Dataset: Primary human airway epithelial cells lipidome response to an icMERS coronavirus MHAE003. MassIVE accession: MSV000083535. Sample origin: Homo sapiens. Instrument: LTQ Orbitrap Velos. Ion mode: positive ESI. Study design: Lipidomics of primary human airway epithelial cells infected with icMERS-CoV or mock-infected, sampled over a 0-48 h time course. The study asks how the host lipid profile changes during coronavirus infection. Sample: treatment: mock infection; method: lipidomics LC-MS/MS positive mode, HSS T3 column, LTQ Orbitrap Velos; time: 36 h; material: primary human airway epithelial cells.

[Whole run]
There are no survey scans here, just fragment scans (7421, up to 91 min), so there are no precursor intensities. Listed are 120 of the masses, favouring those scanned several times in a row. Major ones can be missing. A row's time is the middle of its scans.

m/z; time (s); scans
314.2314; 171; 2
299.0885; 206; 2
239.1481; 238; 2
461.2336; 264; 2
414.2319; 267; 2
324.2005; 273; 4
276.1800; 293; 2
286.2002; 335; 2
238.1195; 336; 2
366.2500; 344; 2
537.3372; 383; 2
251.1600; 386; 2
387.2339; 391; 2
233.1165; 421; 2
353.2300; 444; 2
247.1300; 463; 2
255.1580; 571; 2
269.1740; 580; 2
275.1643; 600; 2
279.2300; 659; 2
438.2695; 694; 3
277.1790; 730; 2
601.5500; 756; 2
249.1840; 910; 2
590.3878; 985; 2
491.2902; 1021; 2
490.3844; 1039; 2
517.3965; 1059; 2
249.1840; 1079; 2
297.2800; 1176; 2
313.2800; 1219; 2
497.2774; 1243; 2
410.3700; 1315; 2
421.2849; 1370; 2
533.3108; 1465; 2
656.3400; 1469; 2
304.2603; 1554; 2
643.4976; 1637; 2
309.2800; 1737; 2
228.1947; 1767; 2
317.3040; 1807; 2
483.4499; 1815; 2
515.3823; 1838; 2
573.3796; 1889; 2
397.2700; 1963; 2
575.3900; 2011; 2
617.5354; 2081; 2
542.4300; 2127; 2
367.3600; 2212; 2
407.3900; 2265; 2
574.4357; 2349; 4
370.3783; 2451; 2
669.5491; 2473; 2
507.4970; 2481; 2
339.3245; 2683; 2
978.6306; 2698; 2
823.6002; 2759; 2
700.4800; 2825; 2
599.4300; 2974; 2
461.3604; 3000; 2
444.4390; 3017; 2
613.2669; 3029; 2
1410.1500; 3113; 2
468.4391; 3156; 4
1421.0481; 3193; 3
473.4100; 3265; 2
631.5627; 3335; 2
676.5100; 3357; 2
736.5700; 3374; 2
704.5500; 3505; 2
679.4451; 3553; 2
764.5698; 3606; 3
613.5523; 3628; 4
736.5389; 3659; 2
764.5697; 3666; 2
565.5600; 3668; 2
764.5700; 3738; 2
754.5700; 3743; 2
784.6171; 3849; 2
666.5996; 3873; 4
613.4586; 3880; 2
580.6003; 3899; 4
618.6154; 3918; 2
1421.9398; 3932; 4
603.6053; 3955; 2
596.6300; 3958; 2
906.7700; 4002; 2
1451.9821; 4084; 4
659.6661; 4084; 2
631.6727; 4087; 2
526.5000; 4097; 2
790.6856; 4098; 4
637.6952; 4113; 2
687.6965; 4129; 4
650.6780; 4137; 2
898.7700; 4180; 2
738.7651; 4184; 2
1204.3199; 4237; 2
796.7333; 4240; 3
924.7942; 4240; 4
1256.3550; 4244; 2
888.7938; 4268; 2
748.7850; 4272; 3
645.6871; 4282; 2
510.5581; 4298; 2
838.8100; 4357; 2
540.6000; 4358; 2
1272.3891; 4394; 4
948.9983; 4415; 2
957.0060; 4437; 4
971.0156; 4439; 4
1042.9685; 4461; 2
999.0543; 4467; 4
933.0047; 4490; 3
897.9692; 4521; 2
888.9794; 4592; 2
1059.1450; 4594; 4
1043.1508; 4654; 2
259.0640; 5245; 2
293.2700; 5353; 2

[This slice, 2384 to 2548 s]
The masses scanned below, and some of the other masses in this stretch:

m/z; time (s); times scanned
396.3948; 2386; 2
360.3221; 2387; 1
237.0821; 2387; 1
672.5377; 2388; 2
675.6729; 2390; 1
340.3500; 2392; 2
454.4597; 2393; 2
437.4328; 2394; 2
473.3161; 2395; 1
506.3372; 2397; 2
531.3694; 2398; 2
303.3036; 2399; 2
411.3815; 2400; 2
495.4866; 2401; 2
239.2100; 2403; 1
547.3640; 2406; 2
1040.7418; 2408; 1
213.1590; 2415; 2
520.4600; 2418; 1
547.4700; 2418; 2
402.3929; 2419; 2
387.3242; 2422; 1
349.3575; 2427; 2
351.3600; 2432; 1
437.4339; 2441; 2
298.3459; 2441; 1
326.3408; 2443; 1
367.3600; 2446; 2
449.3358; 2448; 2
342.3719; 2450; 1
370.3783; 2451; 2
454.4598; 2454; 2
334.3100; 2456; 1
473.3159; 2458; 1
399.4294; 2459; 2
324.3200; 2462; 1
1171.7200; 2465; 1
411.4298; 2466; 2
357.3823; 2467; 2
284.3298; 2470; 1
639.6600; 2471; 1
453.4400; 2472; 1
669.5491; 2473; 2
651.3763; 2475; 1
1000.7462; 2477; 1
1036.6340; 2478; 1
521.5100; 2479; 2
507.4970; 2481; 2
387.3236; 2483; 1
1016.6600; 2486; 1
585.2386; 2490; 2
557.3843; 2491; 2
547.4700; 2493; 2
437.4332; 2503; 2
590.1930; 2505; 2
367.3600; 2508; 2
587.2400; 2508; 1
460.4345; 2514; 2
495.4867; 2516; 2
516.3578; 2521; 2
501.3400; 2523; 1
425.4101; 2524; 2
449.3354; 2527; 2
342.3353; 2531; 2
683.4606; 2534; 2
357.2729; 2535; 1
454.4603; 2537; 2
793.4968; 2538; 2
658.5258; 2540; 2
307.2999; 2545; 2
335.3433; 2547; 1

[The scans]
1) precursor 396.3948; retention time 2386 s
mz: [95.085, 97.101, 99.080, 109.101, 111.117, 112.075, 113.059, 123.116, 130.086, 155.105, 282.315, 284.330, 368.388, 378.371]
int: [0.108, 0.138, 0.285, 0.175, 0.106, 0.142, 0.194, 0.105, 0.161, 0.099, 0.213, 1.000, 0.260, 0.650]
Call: Low-mass fragments fit 123.116 C9H15+, 111.117 C8H15+, 109.101 C8H13+, 97.101 C7H13+, 95.085 C7H11+.

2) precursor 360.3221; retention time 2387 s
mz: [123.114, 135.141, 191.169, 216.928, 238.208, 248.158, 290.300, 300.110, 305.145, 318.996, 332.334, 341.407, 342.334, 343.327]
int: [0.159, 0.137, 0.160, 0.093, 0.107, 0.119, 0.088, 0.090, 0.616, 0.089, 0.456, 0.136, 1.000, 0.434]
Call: Ion formula C22H43NNaO+; adduct and structure open. Another ion of the same compound would help confirm this.

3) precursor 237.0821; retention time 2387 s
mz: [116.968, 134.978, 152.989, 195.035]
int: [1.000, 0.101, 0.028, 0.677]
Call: Reads as inorganic or metal-containing ion. Estimated probability 0.93.

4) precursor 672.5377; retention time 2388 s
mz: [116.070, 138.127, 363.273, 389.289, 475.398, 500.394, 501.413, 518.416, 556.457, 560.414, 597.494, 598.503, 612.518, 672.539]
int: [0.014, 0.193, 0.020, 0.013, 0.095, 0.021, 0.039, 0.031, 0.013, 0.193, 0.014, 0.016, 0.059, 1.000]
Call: Reads as inorganic or metal-containing ion. A better scan would help confirm this. Estimated probability 0.69.

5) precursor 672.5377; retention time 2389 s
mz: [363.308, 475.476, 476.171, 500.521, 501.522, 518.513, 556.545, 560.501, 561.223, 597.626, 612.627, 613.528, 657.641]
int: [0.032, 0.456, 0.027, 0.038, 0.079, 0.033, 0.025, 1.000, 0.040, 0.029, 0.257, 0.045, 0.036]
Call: Reads as inorganic or metal-containing ion. A better scan would help confirm this. Estimated probability 0.68.

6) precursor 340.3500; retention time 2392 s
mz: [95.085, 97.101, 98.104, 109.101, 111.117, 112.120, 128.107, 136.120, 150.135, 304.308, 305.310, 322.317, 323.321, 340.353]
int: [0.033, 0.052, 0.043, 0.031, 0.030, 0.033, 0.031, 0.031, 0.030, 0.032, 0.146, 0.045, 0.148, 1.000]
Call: Low-mass fragments fit 111.117 C8H15+, 109.101 C8H13+, 97.101 C7H13+, 95.085 C7H11+.

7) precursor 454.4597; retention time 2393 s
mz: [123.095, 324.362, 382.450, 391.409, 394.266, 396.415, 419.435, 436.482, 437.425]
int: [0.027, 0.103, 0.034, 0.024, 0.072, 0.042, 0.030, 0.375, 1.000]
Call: Ion formula C29H60NO2+; adduct and structure open. A better scan would help confirm this.

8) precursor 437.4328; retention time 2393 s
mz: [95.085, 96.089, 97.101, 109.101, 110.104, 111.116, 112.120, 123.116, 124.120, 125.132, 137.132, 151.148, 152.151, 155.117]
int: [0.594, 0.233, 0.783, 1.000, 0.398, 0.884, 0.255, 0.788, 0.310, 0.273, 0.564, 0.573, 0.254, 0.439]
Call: Tentative composition C29H57O2+. Estimated probability 0.77.
Assigned peaks: 151.148 = C11H19+; 137.132 = C10H17+; 125.132 = C9H17+; 123.116 = C9H15+; 111.116 = C8H15+; 109.101 = C8H13+; 97.101 = C7H13+; 95.085 = C7H11+

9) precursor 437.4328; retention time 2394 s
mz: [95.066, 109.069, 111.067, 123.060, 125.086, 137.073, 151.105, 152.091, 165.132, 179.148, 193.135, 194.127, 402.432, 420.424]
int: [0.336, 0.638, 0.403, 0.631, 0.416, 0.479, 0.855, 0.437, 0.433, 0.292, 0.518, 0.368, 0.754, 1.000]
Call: Tentative composition C29H57O2+. A better scan would help confirm this. Much of the strong signal is not assigned to this ion.

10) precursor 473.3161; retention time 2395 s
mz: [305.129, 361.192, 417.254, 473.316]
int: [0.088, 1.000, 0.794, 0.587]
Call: Ion C29H46O3P+, likely [M+H]+ of C29H45O3P; structure open. Estimated probability 0.70. Class: Benzene and substituted derivatives.
Assigned peaks: 473.316 = precursor; 417.254 = C25H38O3P+; 361.192 = C21H30O3P+; 305.129 = C17H22O3P+

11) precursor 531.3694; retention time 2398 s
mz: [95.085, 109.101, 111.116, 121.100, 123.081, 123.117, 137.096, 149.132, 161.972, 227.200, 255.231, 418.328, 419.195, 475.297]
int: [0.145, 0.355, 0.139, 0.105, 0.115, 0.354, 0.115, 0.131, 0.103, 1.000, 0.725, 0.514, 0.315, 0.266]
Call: Low-mass fragments fit 149.132 C11H17+, 123.117 C9H15+, 123.081 C8H11O+, 111.116 C8H15+, 109.101 C8H13+, 95.085 C7H11+.

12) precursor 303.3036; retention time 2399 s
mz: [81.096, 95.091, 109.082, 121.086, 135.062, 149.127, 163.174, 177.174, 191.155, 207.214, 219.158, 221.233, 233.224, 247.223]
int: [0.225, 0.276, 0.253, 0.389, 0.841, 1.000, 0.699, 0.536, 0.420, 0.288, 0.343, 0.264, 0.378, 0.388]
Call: Ion formula C22H39+; adduct and structure open. A better scan would help confirm this. Much of the strong signal is not assigned to this ion.

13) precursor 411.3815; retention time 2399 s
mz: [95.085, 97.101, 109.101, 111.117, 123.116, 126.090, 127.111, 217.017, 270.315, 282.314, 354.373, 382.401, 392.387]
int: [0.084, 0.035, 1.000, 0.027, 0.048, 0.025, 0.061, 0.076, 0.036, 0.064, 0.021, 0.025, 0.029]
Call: Tentative composition C26H51O3+. Estimated probability 0.86. Class: Fatty Acyls.
Assigned peaks: 127.111 = C8H15O+; 123.116 = C9H15+; 109.101 = C8H13+; 95.085 = C7H11+

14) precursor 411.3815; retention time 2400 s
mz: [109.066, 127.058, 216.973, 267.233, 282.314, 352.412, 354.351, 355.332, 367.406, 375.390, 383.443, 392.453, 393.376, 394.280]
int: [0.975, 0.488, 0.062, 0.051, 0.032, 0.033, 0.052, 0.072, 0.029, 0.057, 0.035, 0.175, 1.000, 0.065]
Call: Tentative composition C26H51O3+.

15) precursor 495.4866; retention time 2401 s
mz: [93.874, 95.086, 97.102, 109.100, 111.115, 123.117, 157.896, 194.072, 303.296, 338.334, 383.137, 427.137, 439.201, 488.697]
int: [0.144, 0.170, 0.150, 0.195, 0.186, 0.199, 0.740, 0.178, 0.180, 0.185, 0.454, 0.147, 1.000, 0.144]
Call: Tentative composition C31H63N2O2+. A better scan would help confirm this.

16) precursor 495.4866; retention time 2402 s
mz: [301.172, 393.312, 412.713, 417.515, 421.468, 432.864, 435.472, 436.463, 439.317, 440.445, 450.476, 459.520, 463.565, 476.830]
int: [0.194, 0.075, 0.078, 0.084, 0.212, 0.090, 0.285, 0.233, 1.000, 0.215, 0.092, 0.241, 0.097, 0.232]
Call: Tentative composition C31H63N2O2+. A better scan would help confirm this.

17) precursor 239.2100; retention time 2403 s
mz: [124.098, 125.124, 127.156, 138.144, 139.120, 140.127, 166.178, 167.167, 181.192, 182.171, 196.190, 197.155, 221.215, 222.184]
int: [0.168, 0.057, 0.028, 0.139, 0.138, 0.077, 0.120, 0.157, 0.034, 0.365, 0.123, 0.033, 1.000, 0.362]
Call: Ion formula C14H27N2O+; adduct and structure open. A better scan would help confirm this. Much of the strong signal is not assigned to this ion.

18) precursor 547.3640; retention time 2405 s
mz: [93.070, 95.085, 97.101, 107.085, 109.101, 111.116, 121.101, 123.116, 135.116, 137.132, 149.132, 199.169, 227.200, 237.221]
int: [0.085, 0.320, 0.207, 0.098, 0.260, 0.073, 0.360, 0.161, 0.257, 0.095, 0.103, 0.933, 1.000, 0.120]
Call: Candidate ion formulas, none certain: C32H51O7+, score 0.16. Low-mass fragments fit 149.132 C11H17+, 137.132 C10H17+, 135.116 C10H15+, 123.116 C9H15+, 121.101 C9H13+, 111.116 C8H15+, 109.101 C8H13+, 107.085 C8H11+, 97.101 C7H13+, 95.085 C7H11+, 93.070 C7H9+.

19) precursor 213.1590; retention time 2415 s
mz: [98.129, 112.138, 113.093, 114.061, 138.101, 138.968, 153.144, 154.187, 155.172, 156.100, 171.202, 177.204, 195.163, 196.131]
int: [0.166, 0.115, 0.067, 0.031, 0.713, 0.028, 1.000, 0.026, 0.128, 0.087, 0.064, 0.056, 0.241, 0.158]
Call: Ion formula C11H21N2O2+; adduct and structure open. A better scan would help confirm this. Much of the strong signal is not assigned to this ion.

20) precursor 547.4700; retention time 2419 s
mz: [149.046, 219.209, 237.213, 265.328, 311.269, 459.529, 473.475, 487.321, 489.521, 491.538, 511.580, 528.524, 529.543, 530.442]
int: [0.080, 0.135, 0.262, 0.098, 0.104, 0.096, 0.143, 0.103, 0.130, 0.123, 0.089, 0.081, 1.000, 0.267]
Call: Ion formula C35H63O4+; adduct and structure open. A better scan would help confirm this. Much of the strong signal is not assigned to this ion.

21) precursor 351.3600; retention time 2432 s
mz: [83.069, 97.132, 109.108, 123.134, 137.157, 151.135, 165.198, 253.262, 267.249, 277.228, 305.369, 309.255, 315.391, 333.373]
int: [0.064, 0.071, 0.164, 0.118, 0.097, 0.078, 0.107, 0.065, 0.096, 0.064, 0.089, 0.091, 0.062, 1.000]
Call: Tentative composition C24H47O+. A better scan would help confirm this. Much of the strong signal is not assigned to this ion.

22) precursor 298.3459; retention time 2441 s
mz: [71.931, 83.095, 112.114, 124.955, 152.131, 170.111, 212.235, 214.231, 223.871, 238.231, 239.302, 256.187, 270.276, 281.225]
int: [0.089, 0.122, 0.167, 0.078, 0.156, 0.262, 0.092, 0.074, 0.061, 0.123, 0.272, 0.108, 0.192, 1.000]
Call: Tentative composition C20H44N+.

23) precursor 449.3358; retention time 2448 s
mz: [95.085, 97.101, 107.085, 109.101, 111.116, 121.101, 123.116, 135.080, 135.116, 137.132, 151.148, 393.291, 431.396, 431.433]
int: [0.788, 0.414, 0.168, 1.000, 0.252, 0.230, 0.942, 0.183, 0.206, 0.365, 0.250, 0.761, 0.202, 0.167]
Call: Candidate ion formulas, none certain: C26H45N2O4+, score 0.61. The first would be C26H44N2O4 as [M+H]+. Assuming C26H45N2O4+: assigned product ions: 151.148 C11H19+, 137.132 C10H17+, 135.116 C10H15+, 135.080 C9H11O+, 123.116 C9H15+, 121.101 C9H13+, 111.116 C8H15+, 109.101 C8H13+, 107.085 C8H11+, 97.101 C7H13+, 95.085 C7H11+.

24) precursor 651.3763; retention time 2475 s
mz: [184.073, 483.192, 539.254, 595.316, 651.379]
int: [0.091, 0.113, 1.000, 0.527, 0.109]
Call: Candidate ion formulas, none certain: C28H59O16+, score 0.26. Precursor loses C4H8 to 595.316.

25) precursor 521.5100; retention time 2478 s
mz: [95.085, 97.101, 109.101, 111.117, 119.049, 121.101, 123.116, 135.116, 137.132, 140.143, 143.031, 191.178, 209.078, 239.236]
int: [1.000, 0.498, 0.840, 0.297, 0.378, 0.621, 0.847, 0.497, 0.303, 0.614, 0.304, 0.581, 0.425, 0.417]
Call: Low-mass fragments fit 140.143 C9H18N+, 137.132 C10H17+, 135.116 C10H15+, 123.116 C9H15+, 121.101 C9H13+, 111.117 C8H15+, 109.101 C8H13+, 97.101 C7H13+, 95.085 C7H11+.

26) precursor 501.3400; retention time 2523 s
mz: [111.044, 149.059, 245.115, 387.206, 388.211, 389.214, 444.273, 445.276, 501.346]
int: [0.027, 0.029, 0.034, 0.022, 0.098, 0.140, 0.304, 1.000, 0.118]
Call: Candidate ion formulas, none certain: C27H49O8+, score 0.43. Precursor loses C4H8 to 445.276.

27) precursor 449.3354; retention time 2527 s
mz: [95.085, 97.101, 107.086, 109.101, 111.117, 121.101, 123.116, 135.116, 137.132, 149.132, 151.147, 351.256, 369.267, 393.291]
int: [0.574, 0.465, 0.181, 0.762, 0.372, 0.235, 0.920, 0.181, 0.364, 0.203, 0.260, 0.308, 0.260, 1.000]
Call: Candidate ion formulas, none certain: C26H45N2O4+, score 0.59. The first would be C26H44N2O4 as [M+H]+. Assuming C26H45N2O4+: fragment formulas: 151.147 C11H19+, 149.132 C11H17+, 137.132 C10H17+, 135.116 C10H15+, 123.116 C9H15+, 121.101 C9H13+, 111.117 C8H15+, 109.101 C8H13+, 107.086 C8H11+, 97.101 C7H13+, 95.085 C7H11+.

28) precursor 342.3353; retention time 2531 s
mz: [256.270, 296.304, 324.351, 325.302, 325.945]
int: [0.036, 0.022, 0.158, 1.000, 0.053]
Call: Tentative composition C21H44NO2+. Much of the strong signal is not assigned to this ion.

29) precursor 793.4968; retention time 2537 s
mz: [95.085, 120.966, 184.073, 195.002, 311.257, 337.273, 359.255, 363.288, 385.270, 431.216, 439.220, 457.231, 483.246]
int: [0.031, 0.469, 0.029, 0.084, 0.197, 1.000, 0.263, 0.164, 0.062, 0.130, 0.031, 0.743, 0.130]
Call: Tentative composition C42H75NaO10P+.
Assigned peaks: 195.002 = C3H9NaO6P+

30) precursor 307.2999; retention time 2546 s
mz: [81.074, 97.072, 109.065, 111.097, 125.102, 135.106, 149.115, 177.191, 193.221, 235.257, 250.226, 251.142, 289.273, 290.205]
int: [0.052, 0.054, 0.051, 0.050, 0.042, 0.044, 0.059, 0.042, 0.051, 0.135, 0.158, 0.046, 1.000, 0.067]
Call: Ion formula C21H39O+; adduct and structure open. A better scan would help confirm this. Much of the strong signal is not assigned to this ion.

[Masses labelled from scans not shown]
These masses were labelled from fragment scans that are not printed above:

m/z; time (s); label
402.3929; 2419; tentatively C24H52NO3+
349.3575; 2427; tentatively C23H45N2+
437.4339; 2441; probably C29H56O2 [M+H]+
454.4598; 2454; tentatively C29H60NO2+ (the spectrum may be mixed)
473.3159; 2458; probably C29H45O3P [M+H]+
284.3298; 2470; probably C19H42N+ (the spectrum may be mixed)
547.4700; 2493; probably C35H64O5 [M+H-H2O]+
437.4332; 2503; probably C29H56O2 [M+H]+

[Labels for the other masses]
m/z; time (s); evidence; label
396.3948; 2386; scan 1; unassigned
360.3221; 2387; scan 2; probably C22H43NNaO+
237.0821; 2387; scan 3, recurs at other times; probably an inorganic or metal-containing ion (perhaps background, or a peak's tail)
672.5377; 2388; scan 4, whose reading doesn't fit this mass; unassigned
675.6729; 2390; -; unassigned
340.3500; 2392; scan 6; unassigned
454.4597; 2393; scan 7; probably C29H60NO2+
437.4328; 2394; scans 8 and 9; tentatively C29H57O2+
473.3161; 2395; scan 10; probably C29H45O3P [M+H]+
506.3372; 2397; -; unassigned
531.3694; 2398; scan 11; unassigned
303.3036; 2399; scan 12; probably C22H39+ (the spectrum may be mixed)
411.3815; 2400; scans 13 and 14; tentatively C26H51O3+
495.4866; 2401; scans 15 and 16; tentatively C31H63N2O2+
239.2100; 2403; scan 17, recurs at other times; probably C14H27N2O+ (the spectrum may be mixed) (perhaps background, or a peak's tail)
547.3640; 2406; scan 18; unassigned
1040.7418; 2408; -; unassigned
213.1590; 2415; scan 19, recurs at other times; probably C11H21N2O2+ (the spectrum may be mixed) (perhaps background, or a peak's tail)
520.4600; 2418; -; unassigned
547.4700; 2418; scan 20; probably C35H63O4+ (the spectrum may be mixed)
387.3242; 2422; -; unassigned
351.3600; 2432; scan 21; tentatively C24H47O+ (the spectrum may be mixed)
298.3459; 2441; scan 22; tentatively C20H44N+
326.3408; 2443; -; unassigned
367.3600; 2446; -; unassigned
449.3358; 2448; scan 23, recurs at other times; unassigned (perhaps background, or a peak's tail)
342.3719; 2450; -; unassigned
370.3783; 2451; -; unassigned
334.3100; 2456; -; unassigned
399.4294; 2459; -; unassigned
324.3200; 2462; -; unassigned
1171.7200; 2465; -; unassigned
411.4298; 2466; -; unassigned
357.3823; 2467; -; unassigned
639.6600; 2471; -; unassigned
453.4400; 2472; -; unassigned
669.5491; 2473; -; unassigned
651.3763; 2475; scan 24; unassigned
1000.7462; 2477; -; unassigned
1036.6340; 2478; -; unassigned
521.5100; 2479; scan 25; unassigned
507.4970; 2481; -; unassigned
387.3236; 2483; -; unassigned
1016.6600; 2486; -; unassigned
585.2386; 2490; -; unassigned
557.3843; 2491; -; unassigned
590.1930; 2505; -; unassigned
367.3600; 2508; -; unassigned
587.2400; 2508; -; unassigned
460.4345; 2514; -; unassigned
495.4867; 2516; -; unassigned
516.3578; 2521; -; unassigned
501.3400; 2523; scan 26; unassigned
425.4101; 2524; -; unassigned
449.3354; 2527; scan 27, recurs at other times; unassigned (perhaps background, or a peak's tail)
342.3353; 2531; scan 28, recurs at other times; tentatively C21H44NO2+ (the spectrum may be mixed) (perhaps background, or a peak's tail)
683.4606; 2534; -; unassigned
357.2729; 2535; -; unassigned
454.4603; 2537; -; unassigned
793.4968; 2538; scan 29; tentatively C42H75NaO10P+
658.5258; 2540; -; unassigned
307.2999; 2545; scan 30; probably C21H39O+ (the spectrum may be mixed)
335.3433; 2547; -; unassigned